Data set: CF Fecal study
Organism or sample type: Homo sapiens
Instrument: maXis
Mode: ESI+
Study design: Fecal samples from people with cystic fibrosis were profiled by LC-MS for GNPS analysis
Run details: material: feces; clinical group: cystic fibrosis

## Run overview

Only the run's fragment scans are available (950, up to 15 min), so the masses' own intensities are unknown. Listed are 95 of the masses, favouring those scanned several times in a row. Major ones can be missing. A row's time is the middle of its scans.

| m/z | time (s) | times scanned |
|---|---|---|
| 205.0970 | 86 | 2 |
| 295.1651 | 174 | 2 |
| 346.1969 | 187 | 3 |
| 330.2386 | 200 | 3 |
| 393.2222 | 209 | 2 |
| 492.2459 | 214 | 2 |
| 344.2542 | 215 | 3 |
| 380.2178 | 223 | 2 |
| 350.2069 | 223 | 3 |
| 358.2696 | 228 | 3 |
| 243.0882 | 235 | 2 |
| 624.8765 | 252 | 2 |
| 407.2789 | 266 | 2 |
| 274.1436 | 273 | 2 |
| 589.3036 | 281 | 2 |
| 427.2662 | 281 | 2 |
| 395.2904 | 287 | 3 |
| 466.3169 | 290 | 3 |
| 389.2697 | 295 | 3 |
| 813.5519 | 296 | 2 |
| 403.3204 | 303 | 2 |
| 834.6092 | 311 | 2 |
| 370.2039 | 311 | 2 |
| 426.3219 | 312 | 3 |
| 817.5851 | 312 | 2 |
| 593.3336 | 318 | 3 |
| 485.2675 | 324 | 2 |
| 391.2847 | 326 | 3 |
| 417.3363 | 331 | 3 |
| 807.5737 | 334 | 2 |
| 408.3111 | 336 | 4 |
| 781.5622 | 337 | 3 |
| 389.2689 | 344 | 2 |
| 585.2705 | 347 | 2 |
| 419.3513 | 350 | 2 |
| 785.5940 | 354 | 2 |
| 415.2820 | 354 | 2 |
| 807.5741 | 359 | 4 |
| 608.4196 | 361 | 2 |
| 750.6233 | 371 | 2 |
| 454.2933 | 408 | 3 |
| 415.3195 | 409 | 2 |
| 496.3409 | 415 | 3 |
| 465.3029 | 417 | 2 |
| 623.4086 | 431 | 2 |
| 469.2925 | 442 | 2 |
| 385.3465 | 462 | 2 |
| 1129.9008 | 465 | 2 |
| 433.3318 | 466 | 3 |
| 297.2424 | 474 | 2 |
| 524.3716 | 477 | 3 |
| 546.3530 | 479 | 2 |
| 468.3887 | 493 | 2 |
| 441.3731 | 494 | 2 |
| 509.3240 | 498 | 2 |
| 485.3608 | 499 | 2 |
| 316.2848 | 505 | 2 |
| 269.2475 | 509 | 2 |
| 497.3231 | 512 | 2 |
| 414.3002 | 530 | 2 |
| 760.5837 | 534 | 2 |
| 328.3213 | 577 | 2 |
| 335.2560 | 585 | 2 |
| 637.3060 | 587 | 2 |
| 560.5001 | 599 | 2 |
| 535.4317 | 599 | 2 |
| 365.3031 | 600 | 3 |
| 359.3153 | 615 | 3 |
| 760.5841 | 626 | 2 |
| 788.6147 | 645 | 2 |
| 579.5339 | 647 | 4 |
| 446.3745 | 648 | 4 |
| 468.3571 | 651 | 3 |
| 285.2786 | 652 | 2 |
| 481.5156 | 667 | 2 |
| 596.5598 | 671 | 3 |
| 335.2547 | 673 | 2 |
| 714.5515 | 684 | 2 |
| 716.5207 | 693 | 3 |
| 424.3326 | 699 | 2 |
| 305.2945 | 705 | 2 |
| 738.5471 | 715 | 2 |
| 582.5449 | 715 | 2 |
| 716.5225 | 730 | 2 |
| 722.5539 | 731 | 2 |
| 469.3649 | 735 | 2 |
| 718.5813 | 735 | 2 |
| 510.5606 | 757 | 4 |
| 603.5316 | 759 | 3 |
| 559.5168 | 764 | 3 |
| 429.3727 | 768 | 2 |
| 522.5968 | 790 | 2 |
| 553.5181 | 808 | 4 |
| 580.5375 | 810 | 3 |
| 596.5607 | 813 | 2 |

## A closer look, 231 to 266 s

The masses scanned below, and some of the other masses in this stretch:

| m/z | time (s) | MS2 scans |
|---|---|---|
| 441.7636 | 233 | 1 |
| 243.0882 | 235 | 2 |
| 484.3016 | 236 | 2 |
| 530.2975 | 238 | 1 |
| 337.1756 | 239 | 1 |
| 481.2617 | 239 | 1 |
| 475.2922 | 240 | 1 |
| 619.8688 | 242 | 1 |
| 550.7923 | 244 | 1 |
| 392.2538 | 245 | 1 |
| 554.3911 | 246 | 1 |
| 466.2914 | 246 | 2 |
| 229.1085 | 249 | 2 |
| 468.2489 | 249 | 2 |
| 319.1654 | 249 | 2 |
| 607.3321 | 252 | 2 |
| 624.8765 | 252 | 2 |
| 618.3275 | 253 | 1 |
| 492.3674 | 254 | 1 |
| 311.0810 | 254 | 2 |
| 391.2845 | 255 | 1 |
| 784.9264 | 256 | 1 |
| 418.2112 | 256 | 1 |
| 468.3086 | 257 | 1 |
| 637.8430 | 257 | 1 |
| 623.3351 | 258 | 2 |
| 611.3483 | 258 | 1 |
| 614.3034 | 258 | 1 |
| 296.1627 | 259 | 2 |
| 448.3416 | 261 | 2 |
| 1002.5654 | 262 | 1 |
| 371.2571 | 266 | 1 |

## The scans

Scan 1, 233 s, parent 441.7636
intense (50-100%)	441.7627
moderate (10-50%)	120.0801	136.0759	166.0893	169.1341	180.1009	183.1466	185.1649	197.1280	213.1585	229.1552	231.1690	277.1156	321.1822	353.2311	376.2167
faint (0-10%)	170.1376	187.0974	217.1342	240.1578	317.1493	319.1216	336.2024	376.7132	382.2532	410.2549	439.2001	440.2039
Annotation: Small ions: 169.1341 C9H17N2O+, 136.0759 C8H10NO+, 120.0801 C8H10N+.

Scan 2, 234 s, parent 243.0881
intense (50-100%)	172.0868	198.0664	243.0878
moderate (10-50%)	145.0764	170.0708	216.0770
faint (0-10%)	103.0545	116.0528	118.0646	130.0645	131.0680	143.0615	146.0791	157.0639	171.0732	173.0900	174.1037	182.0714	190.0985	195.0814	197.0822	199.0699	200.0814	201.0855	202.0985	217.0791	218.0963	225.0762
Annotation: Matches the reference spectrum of lumichrome. Formula C12H10N4O2, ion [M+H]+, structure Cc1cc2nc3[nH]c(=O)[nH]c(=O)c3nc2cc1C.
Fragment ions:
  103.0545 C8H7+
  118.0646 C8H8N+
  130.0645 C9H8N+
  145.0764 C9H9N2+ (loss of C3H2N2O2)
  170.0708 C10H8N3+ (loss of C2H3NO2)
  172.0868 C10H10N3+ (loss of C2HNO2)
  182.0714 C11H8N3+ (loss of CH3NO2)
  197.0822 C11H9N4+ (loss of CH2O2)
  198.0664 C11H8N3O+ (loss of CH3NO)
  200.0814 C11H10N3O+ (loss of HNCO)
  216.0770 C11H10N3O2+ (loss of HCN)
  243.0878 C12H11N4O2+ precursor

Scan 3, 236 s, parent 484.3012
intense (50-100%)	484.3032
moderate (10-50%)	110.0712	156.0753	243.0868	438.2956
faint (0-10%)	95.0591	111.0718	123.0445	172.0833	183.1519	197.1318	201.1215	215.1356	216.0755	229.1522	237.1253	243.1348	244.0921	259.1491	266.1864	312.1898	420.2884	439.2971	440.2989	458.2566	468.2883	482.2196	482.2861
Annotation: Mass differences fit CH2O2 to 438.2956. Small ions: 123.0445 C7H7O2+, 110.0712 C5H8N3+.

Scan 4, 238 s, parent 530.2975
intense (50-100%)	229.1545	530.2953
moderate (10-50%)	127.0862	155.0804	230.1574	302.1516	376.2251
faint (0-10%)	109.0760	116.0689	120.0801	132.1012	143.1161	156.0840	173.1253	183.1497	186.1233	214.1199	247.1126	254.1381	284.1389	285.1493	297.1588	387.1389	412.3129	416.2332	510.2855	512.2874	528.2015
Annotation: Ion C27H40N5O6+, likely [M+H]+ of C27H39N5O6; structure open.
Fragment ions:
  109.0760 C6H9N2+
  120.0801 C8H10N+
  127.0862 C6H11N2O+
  132.1012 C6H14NO2+
  155.0804 C5H9N5O+•
  183.1497 C10H19N2O+
  229.1545 C11H21N2O3+
  247.1126 C18H15O+
  254.1381 C13H20NO4+
  284.1389 C16H18N3O2+
  285.1493 C18H21O3+
  302.1516 C18H22O4+•
  416.2332 C26H30N3O2+
  512.2874 C27H38N5O5+ (loss of H2O)
  530.2953 C27H40N5O6+ precursor
Candidates for C27H39N5O6 [M+H]+, with the chance of each:
  CCC(C)C(NC(=O)C1CCCN1C(=O)C(Cc1ccccc1)NC(=O)C1CCCN1C(=O)CN)C(=O)O, p=0.45
  CC(C)CC(NC(=O)C1CCCN1C(=O)C(Cc1ccccc1)NC(=O)C1CCCN1C(=O)CN)C(=O)O, p=0.14
  not listed, p=0.41

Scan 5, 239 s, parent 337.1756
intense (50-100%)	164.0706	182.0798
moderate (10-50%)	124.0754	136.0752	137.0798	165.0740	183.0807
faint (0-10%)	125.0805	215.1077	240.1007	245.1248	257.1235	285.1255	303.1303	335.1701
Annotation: Tentative composition C17H25N2O5+. Another ion of the same compound would help confirm this.

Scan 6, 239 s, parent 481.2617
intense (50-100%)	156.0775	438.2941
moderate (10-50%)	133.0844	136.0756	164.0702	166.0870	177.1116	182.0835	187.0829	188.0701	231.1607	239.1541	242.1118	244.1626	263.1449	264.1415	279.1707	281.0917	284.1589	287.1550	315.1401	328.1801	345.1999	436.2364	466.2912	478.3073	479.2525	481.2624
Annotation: Small ions: 166.0870 C9H12NO2+, 136.0756 C8H10NO+.

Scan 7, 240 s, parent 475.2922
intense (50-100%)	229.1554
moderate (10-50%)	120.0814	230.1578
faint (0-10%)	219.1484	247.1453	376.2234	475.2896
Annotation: Composition C25H39N4O5+; not identified further.
Fragment ions:
  120.0814 C8H10N+
  219.1484 C13H19N2O+
  229.1554 C11H21N2O3+
  475.2896 C25H39N4O5+ precursor

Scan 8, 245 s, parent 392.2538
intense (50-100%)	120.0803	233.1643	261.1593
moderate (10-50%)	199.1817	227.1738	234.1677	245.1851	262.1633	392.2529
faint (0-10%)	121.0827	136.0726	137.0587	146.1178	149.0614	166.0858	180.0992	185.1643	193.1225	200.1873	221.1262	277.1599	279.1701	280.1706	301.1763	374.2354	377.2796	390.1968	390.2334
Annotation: [M+H]+ of C21H33N3O4; a weak lead is Phe-Ile-Leu, CCC(C)C(NC(=O)C(N)Cc1ccccc1)C(=O)NC(CC(C)C)C(=O)O or something close to it.
Fragment ions:
  120.0803 C8H10N+
  146.1178 C7H16NO2+
  166.0858 C9H12NO2+
  185.1643 C10H21N2O+
  233.1643 C14H21N2O+
  245.1851 C12H25N2O3+
  261.1593 C15H21N2O2+
  277.1599 C20H21O+
  279.1701 C15H23N2O3+
  392.2529 C21H34N3O4+ precursor

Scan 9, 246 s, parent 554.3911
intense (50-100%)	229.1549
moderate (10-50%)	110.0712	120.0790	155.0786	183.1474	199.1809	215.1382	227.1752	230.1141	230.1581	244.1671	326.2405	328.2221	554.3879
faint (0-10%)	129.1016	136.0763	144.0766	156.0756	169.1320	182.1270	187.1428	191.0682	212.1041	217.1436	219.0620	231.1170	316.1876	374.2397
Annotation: Tentative composition C28H52N5O6+.
Fragment ions:
  110.0712 C5H8N3+
  129.1016 C6H13N2O+
  136.0763 C8H10NO+
  144.0766 C5H10N3O2+
  199.1809 C11H23N2O+
  215.1382 C10H19N2O3+
  219.0620 C7H11N2O6+
  227.1752 C12H23N2O2+
  229.1549 C11H21N2O3+
  230.1141 C9H16N3O4+
  326.2405 C12H32N5O5+
  328.2221 C16H30N3O4+
  374.2397 C16H32N5O5+
  554.3879 C28H52N5O6+ precursor
Candidates for C28H51N5O6 [M+H]+, with the chance of each:
  CC(C)CC(N)C(=O)NC(CC(C)C)C(=O)NC(C(=O)NC(CC(C)C)C(=O)N1CCCC1C(=O)O)C(C)C, p=0.06
  CCC(C)C(NC(=O)C(N)CC(C)C)C(=O)NC(C(=O)NC(C(=O)N1CCCC1C(=O)O)C(C)CC)C(C)C (in silico), p=0.05
  CC(C)CC(N)C(=O)NC(C(=O)NC(CC(C)C)C(=O)N1CCCC1C(=O)NC(CC(C)C)C(=O)O)C(C)C (in silico), p=0.03
  CCC(C)C(NC(=O)C(CC(C)C)NC(=O)C(N)C(C)C)C(=O)NC(CC(C)C)C(=O)N1CCCC1C(=O)O (in silico), p=0.03
  not listed, p=0.83

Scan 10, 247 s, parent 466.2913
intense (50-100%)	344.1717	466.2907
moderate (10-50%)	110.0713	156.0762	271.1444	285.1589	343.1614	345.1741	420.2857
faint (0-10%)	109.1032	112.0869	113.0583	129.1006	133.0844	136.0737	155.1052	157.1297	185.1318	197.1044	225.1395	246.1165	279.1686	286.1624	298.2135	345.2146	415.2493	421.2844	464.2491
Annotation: Mass differences fit CH2O2 to 420.2857. Small ions: 156.0762 C6H10N3O2+, 112.0869 C5H10N3+, 110.0713 C5H8N3+.

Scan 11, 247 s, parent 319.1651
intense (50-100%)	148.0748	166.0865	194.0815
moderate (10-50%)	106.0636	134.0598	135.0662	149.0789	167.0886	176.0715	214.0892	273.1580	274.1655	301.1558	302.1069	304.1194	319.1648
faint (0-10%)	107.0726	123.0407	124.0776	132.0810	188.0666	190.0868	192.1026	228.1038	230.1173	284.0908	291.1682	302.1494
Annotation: Ion C17H23N2O4+, likely [M+H]+ of C17H22N2O4; structure open. A better scan would help confirm this.
Fragment ions:
  123.0407 C2H7N2O4+
  132.0810 C9H10N+
  134.0598 C8H8NO+
  148.0748 C9H10NO+
  166.0865 C9H12NO2+
  190.0868 C11H12NO2+
  192.1026 C11H14NO2+
  194.0815 C10H12NO3+
  230.1173 C14H16NO2+ (loss of C3H7NO2)
  301.1558 C17H21N2O3+ (loss of H2O)
  319.1648 C17H23N2O4+ precursor

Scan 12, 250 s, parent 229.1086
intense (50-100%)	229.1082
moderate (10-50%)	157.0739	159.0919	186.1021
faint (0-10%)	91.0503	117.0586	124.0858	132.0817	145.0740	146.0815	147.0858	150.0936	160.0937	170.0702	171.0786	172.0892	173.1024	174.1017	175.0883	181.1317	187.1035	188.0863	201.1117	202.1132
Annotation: Tentative composition C12H13N4O+. This spectrum alone may not be enough to confirm it.
Fragment ions:
  124.0858 C6H10N3+
  159.0919 C10H11N2+ (loss of C2H2N2O)
  170.0702 C10H8N3+ (loss of C2H5NO)
  171.0786 C10H9N3+•
  174.1017 C10H12N3+ (loss of C2HNO)
  186.1021 C11H12N3+ (loss of HNCO)
  229.1082 C12H13N4O+ precursor

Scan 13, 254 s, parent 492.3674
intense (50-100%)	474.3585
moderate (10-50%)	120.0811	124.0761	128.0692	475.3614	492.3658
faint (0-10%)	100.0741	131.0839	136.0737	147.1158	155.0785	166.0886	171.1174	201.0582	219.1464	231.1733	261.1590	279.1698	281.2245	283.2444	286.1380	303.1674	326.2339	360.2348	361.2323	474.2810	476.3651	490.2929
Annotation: Tentative composition C29H50NO5+. A better scan would help confirm this.
Fragment ions:
  120.0811 C8H10N+
  124.0761 C7H10NO+
  147.1158 C11H15+
  171.1174 C13H15+
  231.1733 C16H23O+
  326.2339 C18H32NO4+
  474.3585 C29H48NO4+ (loss of H2O)
  492.3658 C29H50NO5+ precursor

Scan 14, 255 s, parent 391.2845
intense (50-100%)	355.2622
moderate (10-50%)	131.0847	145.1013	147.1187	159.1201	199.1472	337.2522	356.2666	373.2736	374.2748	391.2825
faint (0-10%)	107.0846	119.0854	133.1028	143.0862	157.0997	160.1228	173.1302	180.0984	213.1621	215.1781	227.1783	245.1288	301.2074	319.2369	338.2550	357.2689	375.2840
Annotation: [M+H]+ of C24H38O4; a weak lead is 3a,7k-chenodeoxy-cholic-acid, CC(CCC(=O)O)C1CCC2C3C(=O)CC4CC(O)CCC4(C)C3CCC12C or something close to it.
Fragment ions:
  107.0846 C8H11+
  119.0854 C9H11+
  131.0847 C10H11+
  143.0862 C11H11+
  145.1013 C11H13+
  199.1472 C15H19+
  227.1783 C17H23+
  337.2522 C24H33O+ (loss of 3 H2O)
  355.2622 C24H35O2+ (loss of 2 H2O)
  373.2736 C24H37O3+ (loss of H2O)
  391.2825 C24H39O4+ precursor
Candidates, with the chance of each:
  3a,7k-chenodeoxy-cholic-acid, CC(CCC(=O)O)C1CCC2C3C(=O)CC4CC(O)CCC4(C)C3CCC12C as [M+H]+, p=0.21
  3beta-Hydroxy-11-oxo-5beta-cholan-24-oic Acid, CC(CCC(=O)O)C1CCC2C3CCC4CC(O)CCC4(C)C3C(=O)CC12C as [M+H]+, p=0.09
  CC(CCC(=O)O)C1CCC2C3CC(=O)C4CC(O)CCC4(C)C3CCC12C as [M+H]+, p=0.08
  6a,12a-Dihydroxylithocholic acid, CC(CCC(=O)O)C1CCC2C3CC(O)C4CC(O)CCC4(C)C3CC(O)C12C as [M+H-H2O]+, p=0.05
  CC(CCC(=O)O)C1CCC2C3CCC4CCCCC4(C)C3C(=O)C(O)C12C as [M+H]+, p=0.03
  not listed, p=0.54

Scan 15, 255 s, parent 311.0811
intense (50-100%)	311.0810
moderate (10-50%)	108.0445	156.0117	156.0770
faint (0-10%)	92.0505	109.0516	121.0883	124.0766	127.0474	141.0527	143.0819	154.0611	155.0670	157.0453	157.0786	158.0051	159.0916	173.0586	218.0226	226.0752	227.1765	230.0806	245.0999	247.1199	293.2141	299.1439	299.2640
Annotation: Likely Sulfadimethoxine, COc1cc(NS(=O)(=O)c2ccc(N)cc2)nc(OC)n1 (C12H14N4O4S, [M+H]+).
Fragment ions:
  108.0445 C6H6NO+
  109.0516 C4H5N4+
  124.0766 C7H10NO+
  154.0611 C6H8N3O2+ (*Nc1cc(OC)nc(OC)n1)
  156.0117 C6H6NO2S+ (*S(=O)(=O)c1ccc(N)cc1)
  156.0770 C6H10N3O2+ (*Nc1cc(OC)nc(OC)n1)
  159.0916 C10H11N2+
  218.0226 C6H8N3O4S+ (*S(=O)(=O)Nc1cc(OC)nc(OC)n1)
  247.1199 C12H15N4O2+ (loss of O2S)
  311.0810 C12H15N4O4S+ precursor
Candidates for C12H14N4O4S [M+H]+, with the chance of each:
  Sulfadimethoxine, COc1cc(NS(=O)(=O)c2ccc(N)cc2)nc(OC)n1, p=0.77
  sulphamoprine, COc1cc(OC)nc(NS(=O)(=O)c2ccc(N)cc2)n1, p=0.09
  Sulfadoxine, COc1ncnc(NS(=O)(=O)c2ccc(N)cc2)c1OC, p=0.05
  not listed, p=0.09

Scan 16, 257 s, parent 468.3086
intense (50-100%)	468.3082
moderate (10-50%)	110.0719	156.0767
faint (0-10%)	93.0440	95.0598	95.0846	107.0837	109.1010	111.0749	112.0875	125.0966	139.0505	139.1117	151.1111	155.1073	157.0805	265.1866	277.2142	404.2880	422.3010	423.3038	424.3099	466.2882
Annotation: Ion C24H42N3O6+, likely [M+H]+ of C24H41N3O6; structure open.
Fragment ions:
  95.0598 C5H7N2+
  109.1010 C8H13+
  110.0719 C5H8N3+
  112.0875 C5H10N3+
  155.1073 C9H15O2+
  156.0767 C6H10N3O2+
  422.3010 C23H40N3O4+ (loss of CH2O2)
  468.3082 C24H42N3O6+ precursor

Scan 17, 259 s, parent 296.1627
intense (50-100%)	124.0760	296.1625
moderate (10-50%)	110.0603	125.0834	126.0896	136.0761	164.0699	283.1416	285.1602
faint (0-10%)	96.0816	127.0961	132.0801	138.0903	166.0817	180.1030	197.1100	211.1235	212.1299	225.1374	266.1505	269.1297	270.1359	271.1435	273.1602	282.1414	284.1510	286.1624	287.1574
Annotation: Small ions: 136.0761 C8H10NO+, 132.0801 C9H10N+, 124.0760 C7H10NO+, 110.0603 C6H8NO+.

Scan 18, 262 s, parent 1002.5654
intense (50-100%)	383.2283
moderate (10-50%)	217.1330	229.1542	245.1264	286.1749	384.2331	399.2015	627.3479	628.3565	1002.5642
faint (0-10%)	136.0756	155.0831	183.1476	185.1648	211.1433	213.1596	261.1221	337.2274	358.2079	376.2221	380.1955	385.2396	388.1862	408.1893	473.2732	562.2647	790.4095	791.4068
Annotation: Ion C52H76N9O11+, likely [M+H]+ of C52H75N9O11; structure open.
Fragment ions:
  136.0756 C8H10NO+
  185.1648 C10H21N2O+
  211.1433 C11H19N2O2+
  213.1596 C11H21N2O2+
  217.1330 C13H17N2O+
  229.1542 C11H21N2O3+
  245.1264 C10H13N8+
  261.1221 C14H17N2O3+
  286.1749 C13H24N3O4+
  337.2274 C22H29N2O+
  376.2221 C20H30N3O4+
  1002.5642 C52H76N9O11+ precursor

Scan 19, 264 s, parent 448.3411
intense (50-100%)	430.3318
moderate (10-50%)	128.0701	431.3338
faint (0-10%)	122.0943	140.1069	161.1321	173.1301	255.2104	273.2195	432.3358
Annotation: Composition C27H46NO4+; not identified further.
Fragment ions:
  128.0701 C6H10NO2+
  161.1321 C12H17+
  430.3318 C27H44NO3+ (loss of H2O)

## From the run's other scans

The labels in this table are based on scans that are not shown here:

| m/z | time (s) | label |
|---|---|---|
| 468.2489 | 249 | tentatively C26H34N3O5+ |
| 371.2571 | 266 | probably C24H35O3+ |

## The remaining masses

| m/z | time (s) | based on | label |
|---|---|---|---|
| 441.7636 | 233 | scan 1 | unlabelled |
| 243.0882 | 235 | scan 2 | putatively lumichrome, C12H10N4O2 [M+H]+ |
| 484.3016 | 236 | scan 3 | unlabelled |
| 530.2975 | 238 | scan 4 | probably C27H39N5O6 [M+H]+ |
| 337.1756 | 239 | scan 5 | tentatively C17H25N2O5+ |
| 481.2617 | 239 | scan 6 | unlabelled |
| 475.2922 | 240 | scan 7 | C25H39N4O5+ |
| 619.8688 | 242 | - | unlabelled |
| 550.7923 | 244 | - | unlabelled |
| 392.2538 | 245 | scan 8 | tentatively Phe-Ile-Leu or an isomer, C21H33N3O4 [M+H]+ |
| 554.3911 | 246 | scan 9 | tentatively C28H52N5O6+ |
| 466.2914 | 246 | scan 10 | unlabelled |
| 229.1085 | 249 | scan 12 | tentatively C12H13N4O+ |
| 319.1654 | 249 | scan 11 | probably C17H22N2O4 [M+H]+ |
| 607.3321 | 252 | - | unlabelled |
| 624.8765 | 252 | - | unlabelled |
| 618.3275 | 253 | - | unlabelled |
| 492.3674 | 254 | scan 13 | tentatively C29H50NO5+ |
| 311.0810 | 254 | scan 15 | likely Sulfadimethoxine, C12H14N4O4S [M+H]+, often an added standard |
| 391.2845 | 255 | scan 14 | tentatively 3a,7k-chenodeoxy-cholic-acid or an isomer, C24H38O4 [M+H]+ |
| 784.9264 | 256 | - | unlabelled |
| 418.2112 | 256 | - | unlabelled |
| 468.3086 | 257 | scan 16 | probably C24H41N3O6 [M+H]+ |
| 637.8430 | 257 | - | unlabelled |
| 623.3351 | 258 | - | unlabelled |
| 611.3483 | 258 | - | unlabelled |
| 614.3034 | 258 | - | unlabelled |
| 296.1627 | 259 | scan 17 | unlabelled |
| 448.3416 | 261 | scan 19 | C27H46NO4+ |
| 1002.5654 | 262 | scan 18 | probably C52H75N9O11 [M+H]+ |